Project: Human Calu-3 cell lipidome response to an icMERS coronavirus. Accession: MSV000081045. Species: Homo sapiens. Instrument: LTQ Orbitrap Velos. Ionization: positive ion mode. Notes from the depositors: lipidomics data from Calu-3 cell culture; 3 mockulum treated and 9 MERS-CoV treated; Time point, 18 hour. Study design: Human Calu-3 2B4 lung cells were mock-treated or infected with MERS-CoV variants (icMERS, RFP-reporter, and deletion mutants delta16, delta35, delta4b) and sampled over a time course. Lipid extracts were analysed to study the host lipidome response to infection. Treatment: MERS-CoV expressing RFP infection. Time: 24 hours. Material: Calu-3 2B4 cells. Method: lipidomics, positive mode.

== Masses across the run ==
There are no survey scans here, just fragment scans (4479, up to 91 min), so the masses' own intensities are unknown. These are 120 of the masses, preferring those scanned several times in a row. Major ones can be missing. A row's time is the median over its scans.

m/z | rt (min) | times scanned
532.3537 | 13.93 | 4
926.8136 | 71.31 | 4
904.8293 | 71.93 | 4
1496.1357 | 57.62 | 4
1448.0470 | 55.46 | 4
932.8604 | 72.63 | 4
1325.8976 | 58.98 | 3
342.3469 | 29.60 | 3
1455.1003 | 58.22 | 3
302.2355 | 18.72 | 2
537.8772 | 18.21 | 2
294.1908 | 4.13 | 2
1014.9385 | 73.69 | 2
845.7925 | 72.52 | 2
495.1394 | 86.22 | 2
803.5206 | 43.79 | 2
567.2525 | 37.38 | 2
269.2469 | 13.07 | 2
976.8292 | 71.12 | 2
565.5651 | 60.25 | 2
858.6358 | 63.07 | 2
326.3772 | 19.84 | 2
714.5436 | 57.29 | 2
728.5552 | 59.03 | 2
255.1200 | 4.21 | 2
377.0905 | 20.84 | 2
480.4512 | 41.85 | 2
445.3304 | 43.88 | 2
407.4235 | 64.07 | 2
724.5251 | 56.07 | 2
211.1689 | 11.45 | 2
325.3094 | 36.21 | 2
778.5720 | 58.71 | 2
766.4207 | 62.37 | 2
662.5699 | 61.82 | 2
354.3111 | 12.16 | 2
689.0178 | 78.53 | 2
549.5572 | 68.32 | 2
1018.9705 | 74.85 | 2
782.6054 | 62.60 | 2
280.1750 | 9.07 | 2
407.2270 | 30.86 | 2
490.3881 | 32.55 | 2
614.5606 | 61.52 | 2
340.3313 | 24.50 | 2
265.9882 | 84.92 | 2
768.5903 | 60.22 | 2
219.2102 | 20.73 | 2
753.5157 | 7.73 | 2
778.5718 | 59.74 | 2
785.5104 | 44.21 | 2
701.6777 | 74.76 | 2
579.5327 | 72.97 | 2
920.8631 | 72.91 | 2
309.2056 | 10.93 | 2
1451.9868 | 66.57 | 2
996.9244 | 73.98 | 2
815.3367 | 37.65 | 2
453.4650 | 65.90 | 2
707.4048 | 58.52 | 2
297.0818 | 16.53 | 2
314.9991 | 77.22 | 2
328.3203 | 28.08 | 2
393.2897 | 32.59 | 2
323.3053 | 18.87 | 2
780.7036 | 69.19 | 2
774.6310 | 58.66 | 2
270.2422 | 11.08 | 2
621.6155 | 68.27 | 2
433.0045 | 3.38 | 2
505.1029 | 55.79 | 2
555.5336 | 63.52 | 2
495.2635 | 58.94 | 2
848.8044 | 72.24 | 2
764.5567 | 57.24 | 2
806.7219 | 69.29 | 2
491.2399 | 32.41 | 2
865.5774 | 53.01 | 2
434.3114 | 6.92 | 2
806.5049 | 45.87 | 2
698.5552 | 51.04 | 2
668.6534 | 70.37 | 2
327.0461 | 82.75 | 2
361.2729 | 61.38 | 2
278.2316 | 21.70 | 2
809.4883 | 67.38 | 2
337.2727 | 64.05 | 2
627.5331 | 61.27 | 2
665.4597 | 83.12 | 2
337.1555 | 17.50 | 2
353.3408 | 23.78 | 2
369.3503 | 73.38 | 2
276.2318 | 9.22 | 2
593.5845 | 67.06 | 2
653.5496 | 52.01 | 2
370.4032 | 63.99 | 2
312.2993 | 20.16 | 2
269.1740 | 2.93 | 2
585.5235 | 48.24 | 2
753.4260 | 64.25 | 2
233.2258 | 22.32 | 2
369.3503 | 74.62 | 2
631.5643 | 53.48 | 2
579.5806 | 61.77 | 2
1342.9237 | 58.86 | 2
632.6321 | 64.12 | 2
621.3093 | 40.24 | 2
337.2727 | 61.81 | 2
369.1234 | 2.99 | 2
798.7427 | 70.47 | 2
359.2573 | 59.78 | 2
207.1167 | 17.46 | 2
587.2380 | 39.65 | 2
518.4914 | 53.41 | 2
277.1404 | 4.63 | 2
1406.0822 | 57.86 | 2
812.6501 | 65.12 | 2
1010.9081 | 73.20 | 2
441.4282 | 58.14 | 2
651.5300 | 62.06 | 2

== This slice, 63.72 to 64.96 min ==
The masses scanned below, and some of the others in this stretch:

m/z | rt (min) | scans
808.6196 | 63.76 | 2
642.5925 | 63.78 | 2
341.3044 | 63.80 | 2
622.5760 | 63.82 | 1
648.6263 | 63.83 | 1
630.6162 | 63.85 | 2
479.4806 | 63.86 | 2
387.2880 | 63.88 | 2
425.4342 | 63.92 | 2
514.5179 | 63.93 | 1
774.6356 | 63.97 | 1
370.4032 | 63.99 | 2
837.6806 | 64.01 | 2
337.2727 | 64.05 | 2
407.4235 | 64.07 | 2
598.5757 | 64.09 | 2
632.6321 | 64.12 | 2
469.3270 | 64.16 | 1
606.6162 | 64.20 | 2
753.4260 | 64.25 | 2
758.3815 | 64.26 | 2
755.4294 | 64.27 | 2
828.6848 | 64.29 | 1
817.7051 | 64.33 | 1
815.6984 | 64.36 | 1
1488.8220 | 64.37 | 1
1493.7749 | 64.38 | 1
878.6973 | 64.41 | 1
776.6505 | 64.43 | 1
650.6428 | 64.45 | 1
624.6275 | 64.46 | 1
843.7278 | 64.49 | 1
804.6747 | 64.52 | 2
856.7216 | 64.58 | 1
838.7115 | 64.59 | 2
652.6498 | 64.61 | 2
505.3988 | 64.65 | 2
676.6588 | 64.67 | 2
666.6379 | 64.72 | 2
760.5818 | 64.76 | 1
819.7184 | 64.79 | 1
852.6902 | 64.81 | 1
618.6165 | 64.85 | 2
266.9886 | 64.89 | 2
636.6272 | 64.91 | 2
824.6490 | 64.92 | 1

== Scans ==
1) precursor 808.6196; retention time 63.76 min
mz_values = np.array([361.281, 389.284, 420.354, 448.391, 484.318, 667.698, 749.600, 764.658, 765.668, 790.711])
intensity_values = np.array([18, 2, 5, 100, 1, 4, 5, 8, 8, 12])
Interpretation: Ion formula C47H87NO7P+; adduct and structure open. (p = 0.97) Class: Glycerophospholipids. A better scan would help confirm this.

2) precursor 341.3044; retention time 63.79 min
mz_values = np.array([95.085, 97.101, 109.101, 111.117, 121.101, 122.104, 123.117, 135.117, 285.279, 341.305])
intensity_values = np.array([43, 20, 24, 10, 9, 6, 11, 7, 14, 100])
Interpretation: Tentatively the lipid MG 18:0 (C21H42O4, [M+H-H2O]+). (p = 0.54)

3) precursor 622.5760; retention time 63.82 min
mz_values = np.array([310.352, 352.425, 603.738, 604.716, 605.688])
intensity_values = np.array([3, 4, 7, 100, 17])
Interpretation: Reads as inorganic or metal-containing ion. (p = 0.65)

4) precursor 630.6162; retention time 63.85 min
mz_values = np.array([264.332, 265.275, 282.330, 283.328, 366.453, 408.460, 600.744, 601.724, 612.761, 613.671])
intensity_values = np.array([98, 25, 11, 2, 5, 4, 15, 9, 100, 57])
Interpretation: Ion formula C42H80NO2+; adduct and structure open. A better scan would help confirm this. Much of the strong signal is not assigned to this ion.

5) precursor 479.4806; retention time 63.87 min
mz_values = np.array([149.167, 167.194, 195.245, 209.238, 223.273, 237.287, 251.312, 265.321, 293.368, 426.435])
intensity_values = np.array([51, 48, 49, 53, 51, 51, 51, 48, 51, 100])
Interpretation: Ion formula probably C32H63O2+. A better scan would help confirm this.

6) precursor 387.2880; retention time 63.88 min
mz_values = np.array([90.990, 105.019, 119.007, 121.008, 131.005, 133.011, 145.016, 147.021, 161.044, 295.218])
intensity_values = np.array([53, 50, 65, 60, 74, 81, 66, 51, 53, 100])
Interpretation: Ion formula probably C25H39O3+. Much of the strong signal is not assigned to this ion.

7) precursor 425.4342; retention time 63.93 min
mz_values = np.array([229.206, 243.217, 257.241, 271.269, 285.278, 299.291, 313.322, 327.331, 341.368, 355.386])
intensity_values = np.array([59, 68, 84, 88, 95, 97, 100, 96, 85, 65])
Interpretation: Ion formula probably C28H57O2+. Much of the strong signal is not assigned to this ion.

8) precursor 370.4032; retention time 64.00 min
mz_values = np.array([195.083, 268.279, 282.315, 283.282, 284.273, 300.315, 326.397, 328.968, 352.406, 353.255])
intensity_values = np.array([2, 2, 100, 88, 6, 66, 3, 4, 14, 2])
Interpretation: Ion formula C24H52NO+; adduct and structure open. A better scan would help confirm this. Much of the strong signal is not assigned to this ion.

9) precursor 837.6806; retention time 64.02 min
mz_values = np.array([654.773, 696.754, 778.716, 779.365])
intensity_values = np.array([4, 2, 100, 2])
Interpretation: Ion formula C47H95N2NaO6P+; adduct and structure open. A better scan would help confirm this.

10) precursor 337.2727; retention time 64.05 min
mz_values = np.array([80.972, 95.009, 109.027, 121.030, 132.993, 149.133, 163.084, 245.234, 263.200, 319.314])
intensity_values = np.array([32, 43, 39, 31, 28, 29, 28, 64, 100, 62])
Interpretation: Ion formula probably C21H37O3+. Much of the strong signal is not assigned to this ion.

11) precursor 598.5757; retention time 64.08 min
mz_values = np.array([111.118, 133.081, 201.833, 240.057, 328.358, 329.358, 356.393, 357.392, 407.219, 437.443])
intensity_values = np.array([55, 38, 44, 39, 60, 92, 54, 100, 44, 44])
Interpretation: Ion formula probably C37H76NO4+.

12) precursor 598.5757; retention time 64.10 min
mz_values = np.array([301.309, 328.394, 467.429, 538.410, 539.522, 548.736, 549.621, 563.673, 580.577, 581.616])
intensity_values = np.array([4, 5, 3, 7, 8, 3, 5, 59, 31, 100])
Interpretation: Ion formula probably C37H76NO4+.

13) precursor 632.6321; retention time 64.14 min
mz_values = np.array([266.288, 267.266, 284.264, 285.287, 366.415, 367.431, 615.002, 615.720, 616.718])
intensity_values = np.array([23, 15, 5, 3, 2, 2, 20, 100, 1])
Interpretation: Ion formula probably C42H82NO2+. Much of the strong signal is not assigned to this ion.

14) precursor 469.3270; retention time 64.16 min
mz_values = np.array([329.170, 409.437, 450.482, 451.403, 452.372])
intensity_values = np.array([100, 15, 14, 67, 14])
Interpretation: Ion formula probably C28H46NaO4+.

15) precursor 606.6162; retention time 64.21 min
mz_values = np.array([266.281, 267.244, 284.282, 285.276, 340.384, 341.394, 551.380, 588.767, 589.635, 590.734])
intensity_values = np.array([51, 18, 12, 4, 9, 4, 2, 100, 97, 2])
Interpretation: Ion formula C40H80NO2+; adduct and structure open. A better scan would help confirm this. Much of the strong signal is not assigned to this ion.

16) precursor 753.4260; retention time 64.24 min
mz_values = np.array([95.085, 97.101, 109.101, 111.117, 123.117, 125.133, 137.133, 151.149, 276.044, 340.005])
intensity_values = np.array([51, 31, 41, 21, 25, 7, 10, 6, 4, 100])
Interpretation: Fragments with one fitting formula: 123.117 C9H15+, 111.117 C8H15+, 109.101 C8H13+, 97.101 C7H13+, 95.085 C7H11+.

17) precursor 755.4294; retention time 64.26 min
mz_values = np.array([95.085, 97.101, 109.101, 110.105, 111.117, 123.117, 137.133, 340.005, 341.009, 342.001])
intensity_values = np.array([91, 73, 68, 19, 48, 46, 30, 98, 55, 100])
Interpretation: Fragments with one fitting formula: 123.117 C9H15+, 111.117 C8H15+, 109.101 C8H13+, 97.101 C7H13+, 95.085 C7H11+. Candidate ion formulas, none certain: C38H63N2O13+ 0.14.

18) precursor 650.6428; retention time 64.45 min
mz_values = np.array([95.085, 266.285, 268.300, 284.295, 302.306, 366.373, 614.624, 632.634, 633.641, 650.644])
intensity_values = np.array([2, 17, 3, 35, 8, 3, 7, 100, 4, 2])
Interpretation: Neutral losses: H2O to 632.634. Fragment formulas: 632.634 C42H82NO2+, 284.295 C18H38NO+. Tentatively the lipid Cer 42:1;O2 (C42H83NO3, [M+H]+). (p = 0.67)

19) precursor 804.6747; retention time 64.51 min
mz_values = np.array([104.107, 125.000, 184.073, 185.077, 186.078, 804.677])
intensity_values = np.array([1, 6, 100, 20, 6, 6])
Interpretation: Ion formula probably C46H93NO7P+. The selected precursor is its M+2 isotope peak. (p = 0.59)

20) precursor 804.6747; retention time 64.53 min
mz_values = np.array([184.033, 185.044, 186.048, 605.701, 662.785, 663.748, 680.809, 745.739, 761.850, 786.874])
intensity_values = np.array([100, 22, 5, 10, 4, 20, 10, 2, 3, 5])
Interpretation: Ion formula probably C46H93NO7P+. The selected precursor is its M+2 isotope peak.

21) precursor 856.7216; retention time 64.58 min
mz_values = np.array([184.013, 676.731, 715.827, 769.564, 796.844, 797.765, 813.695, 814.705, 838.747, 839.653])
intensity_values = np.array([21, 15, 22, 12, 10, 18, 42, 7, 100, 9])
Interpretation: Ion formula probably C50H98NO9+. A better scan would help confirm this. Much of the strong signal is not assigned to this ion.

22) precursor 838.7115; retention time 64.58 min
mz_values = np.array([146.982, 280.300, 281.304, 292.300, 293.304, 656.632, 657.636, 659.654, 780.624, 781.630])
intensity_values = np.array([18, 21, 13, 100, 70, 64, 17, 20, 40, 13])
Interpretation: Assigned ions: 292.300 C20H38N+, 280.300 C19H38N+. Tentatively the lipid HexCer 44:2;O2 (C50H95NO8, [M+H]+).

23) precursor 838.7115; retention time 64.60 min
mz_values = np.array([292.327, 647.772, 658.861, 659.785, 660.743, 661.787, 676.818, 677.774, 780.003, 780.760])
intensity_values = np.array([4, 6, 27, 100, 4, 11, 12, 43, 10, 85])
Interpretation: Ion formula C50H96NO8+; adduct and structure open. A better scan would help confirm this. Much of the strong signal is not assigned to this ion.

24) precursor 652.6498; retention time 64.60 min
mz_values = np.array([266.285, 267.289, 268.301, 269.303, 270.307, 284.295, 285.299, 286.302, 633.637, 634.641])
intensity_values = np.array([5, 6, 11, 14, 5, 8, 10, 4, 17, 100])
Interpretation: Neutral losses: H2O to 634.641. Ion formula C42H84NO3+; adduct and structure open. The selected precursor is its M+2 isotope peak.

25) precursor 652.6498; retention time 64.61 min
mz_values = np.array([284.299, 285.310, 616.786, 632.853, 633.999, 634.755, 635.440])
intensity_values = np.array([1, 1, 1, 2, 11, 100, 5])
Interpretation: Ion formula C42H84NO3+; adduct and structure open. The selected precursor is its M+2 isotope peak.

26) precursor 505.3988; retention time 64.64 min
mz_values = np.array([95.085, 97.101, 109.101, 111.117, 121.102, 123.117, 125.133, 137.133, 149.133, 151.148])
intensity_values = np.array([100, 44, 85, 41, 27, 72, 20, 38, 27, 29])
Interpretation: Ion formula probably C30H53N2O4+. A better scan would help confirm this. (p = 0.81)

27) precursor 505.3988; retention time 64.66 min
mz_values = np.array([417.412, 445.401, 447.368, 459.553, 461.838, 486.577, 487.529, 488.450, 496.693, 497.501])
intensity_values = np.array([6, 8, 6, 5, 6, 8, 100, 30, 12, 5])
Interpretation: Ion formula probably C30H53N2O4+. A better scan would help confirm this.

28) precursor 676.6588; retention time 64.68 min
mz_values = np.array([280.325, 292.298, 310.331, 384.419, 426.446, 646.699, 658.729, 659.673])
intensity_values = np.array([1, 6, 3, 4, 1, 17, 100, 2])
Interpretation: Ion formula C44H86NO3+; adduct and structure open. A better scan would help confirm this. Much of the strong signal is not assigned to this ion.

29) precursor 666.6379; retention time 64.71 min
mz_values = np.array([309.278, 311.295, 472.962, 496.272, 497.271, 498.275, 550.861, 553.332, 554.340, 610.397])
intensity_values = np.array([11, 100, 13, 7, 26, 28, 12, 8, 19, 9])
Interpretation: Ion formula probably C42H84NO4+.

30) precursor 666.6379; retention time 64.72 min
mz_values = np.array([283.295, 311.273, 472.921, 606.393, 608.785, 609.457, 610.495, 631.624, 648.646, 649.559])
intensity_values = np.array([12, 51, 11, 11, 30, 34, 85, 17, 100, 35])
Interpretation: Ion formula probably C42H84NO4+.

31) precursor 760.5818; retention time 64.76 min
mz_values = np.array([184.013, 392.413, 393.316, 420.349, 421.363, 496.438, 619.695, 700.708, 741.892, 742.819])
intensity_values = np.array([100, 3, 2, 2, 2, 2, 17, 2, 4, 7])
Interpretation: Ion formula C42H83NO8P+; adduct and structure open. (p = 0.96) Class: Glycerophospholipids. A better scan would help confirm this.

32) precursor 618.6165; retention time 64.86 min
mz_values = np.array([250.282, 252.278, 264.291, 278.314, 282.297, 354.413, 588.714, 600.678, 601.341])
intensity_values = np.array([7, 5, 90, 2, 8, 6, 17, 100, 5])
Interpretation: Ion formula C41H80NO2+; adduct and structure open. A better scan would help confirm this. Much of the strong signal is not assigned to this ion.

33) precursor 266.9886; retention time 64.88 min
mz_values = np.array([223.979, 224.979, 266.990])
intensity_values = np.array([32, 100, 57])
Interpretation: Reads as inorganic or metal-containing ion. (p = 0.80)

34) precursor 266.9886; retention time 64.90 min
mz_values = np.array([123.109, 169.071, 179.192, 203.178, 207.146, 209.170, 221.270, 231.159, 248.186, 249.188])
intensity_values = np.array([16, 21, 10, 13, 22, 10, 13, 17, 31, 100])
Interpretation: Reads as inorganic or metal-containing ion. A better scan would help confirm this. (p = 0.78)

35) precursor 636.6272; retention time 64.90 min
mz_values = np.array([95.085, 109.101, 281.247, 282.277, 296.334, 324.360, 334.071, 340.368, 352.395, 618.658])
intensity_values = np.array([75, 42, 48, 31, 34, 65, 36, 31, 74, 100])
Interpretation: Assigned product ions: 352.395 C24H50N+, 281.247 C18H33O2+, 109.101 C8H13+, 95.085 C7H11+. Ion formula probably C41H82NO3+.

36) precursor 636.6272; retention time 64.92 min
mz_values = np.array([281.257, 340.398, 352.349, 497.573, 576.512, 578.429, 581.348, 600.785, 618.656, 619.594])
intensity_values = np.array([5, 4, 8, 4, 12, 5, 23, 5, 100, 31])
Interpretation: Ion formula probably C41H82NO3+. A better scan would help confirm this.

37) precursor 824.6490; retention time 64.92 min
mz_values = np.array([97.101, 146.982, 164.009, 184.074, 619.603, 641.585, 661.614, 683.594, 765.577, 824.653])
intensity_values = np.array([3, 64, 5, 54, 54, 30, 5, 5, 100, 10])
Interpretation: Neutral losses: C3H9N to 765.577. Fragment formulas: 765.577 C43H83NaO7P+, 146.982 C2H5NaO4P+. Ion formula probably C46H92NNaO7P+. (p = 0.64) Class: Glycerophospholipids.

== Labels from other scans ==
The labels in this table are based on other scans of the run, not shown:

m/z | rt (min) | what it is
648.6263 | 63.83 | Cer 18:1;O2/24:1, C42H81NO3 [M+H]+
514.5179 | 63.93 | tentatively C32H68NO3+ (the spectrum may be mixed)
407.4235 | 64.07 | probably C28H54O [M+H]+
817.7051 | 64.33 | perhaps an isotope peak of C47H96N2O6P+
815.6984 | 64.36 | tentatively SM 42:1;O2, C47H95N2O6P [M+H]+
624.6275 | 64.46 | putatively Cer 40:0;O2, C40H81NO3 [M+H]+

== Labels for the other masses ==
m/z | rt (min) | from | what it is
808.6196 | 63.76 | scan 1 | probably C47H87NO7P+
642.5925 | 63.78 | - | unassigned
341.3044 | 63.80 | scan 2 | tentatively MG 18:0, C21H42O4 [M+H-H2O]+
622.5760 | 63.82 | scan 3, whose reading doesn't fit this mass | unassigned
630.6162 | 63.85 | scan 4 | probably C42H80NO2+ (the spectrum may be mixed)
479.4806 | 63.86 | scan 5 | tentatively C32H63O2+
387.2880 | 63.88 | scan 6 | tentatively C25H39O3+ (the spectrum may be mixed)
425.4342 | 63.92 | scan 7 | tentatively C28H57O2+ (the spectrum may be mixed)
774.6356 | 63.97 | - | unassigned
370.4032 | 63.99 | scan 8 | probably C24H52NO+ (the spectrum may be mixed)
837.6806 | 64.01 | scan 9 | probably C47H95N2NaO6P+
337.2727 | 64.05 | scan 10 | tentatively C21H37O3+ (the spectrum may be mixed)
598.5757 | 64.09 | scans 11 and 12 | tentatively C37H76NO4+
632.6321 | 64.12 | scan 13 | tentatively C42H82NO2+ (the spectrum may be mixed)
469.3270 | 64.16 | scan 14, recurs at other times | tentatively C28H46NaO4+ (perhaps background, or a peak's tail)
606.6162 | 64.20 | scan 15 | probably C40H80NO2+ (the spectrum may be mixed)
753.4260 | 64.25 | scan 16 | unassigned
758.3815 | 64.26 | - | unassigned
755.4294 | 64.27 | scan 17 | unassigned
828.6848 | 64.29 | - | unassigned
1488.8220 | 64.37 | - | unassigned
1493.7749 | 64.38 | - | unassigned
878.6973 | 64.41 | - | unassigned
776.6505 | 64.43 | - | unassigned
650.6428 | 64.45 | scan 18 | tentatively Cer 42:1;O2, C42H83NO3 [M+H]+
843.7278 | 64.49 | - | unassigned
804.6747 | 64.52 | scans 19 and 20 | perhaps an isotope peak of C46H93NO7P+
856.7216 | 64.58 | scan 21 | tentatively C50H98NO9+ (the spectrum may be mixed)
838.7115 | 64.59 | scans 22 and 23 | tentatively HexCer 44:2;O2, C50H95NO8 [M+H]+
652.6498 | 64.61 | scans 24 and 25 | perhaps an isotope peak of C42H84NO3+
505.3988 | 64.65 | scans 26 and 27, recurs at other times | tentatively C30H53N2O4+ (perhaps background, or a peak's tail)
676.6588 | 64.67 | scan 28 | probably C44H86NO3+ (the spectrum may be mixed)
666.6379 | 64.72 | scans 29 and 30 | tentatively C42H84NO4+
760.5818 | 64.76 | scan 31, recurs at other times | probably C42H83NO8P+ (perhaps background, or a peak's tail)
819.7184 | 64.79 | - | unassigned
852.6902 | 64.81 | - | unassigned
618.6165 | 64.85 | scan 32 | probably C41H80NO2+ (the spectrum may be mixed)
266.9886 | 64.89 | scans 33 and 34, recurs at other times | probably an inorganic or metal-containing ion (perhaps background, or a peak's tail)
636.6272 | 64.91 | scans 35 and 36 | tentatively C41H82NO3+
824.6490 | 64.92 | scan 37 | tentatively C46H92NNaO7P+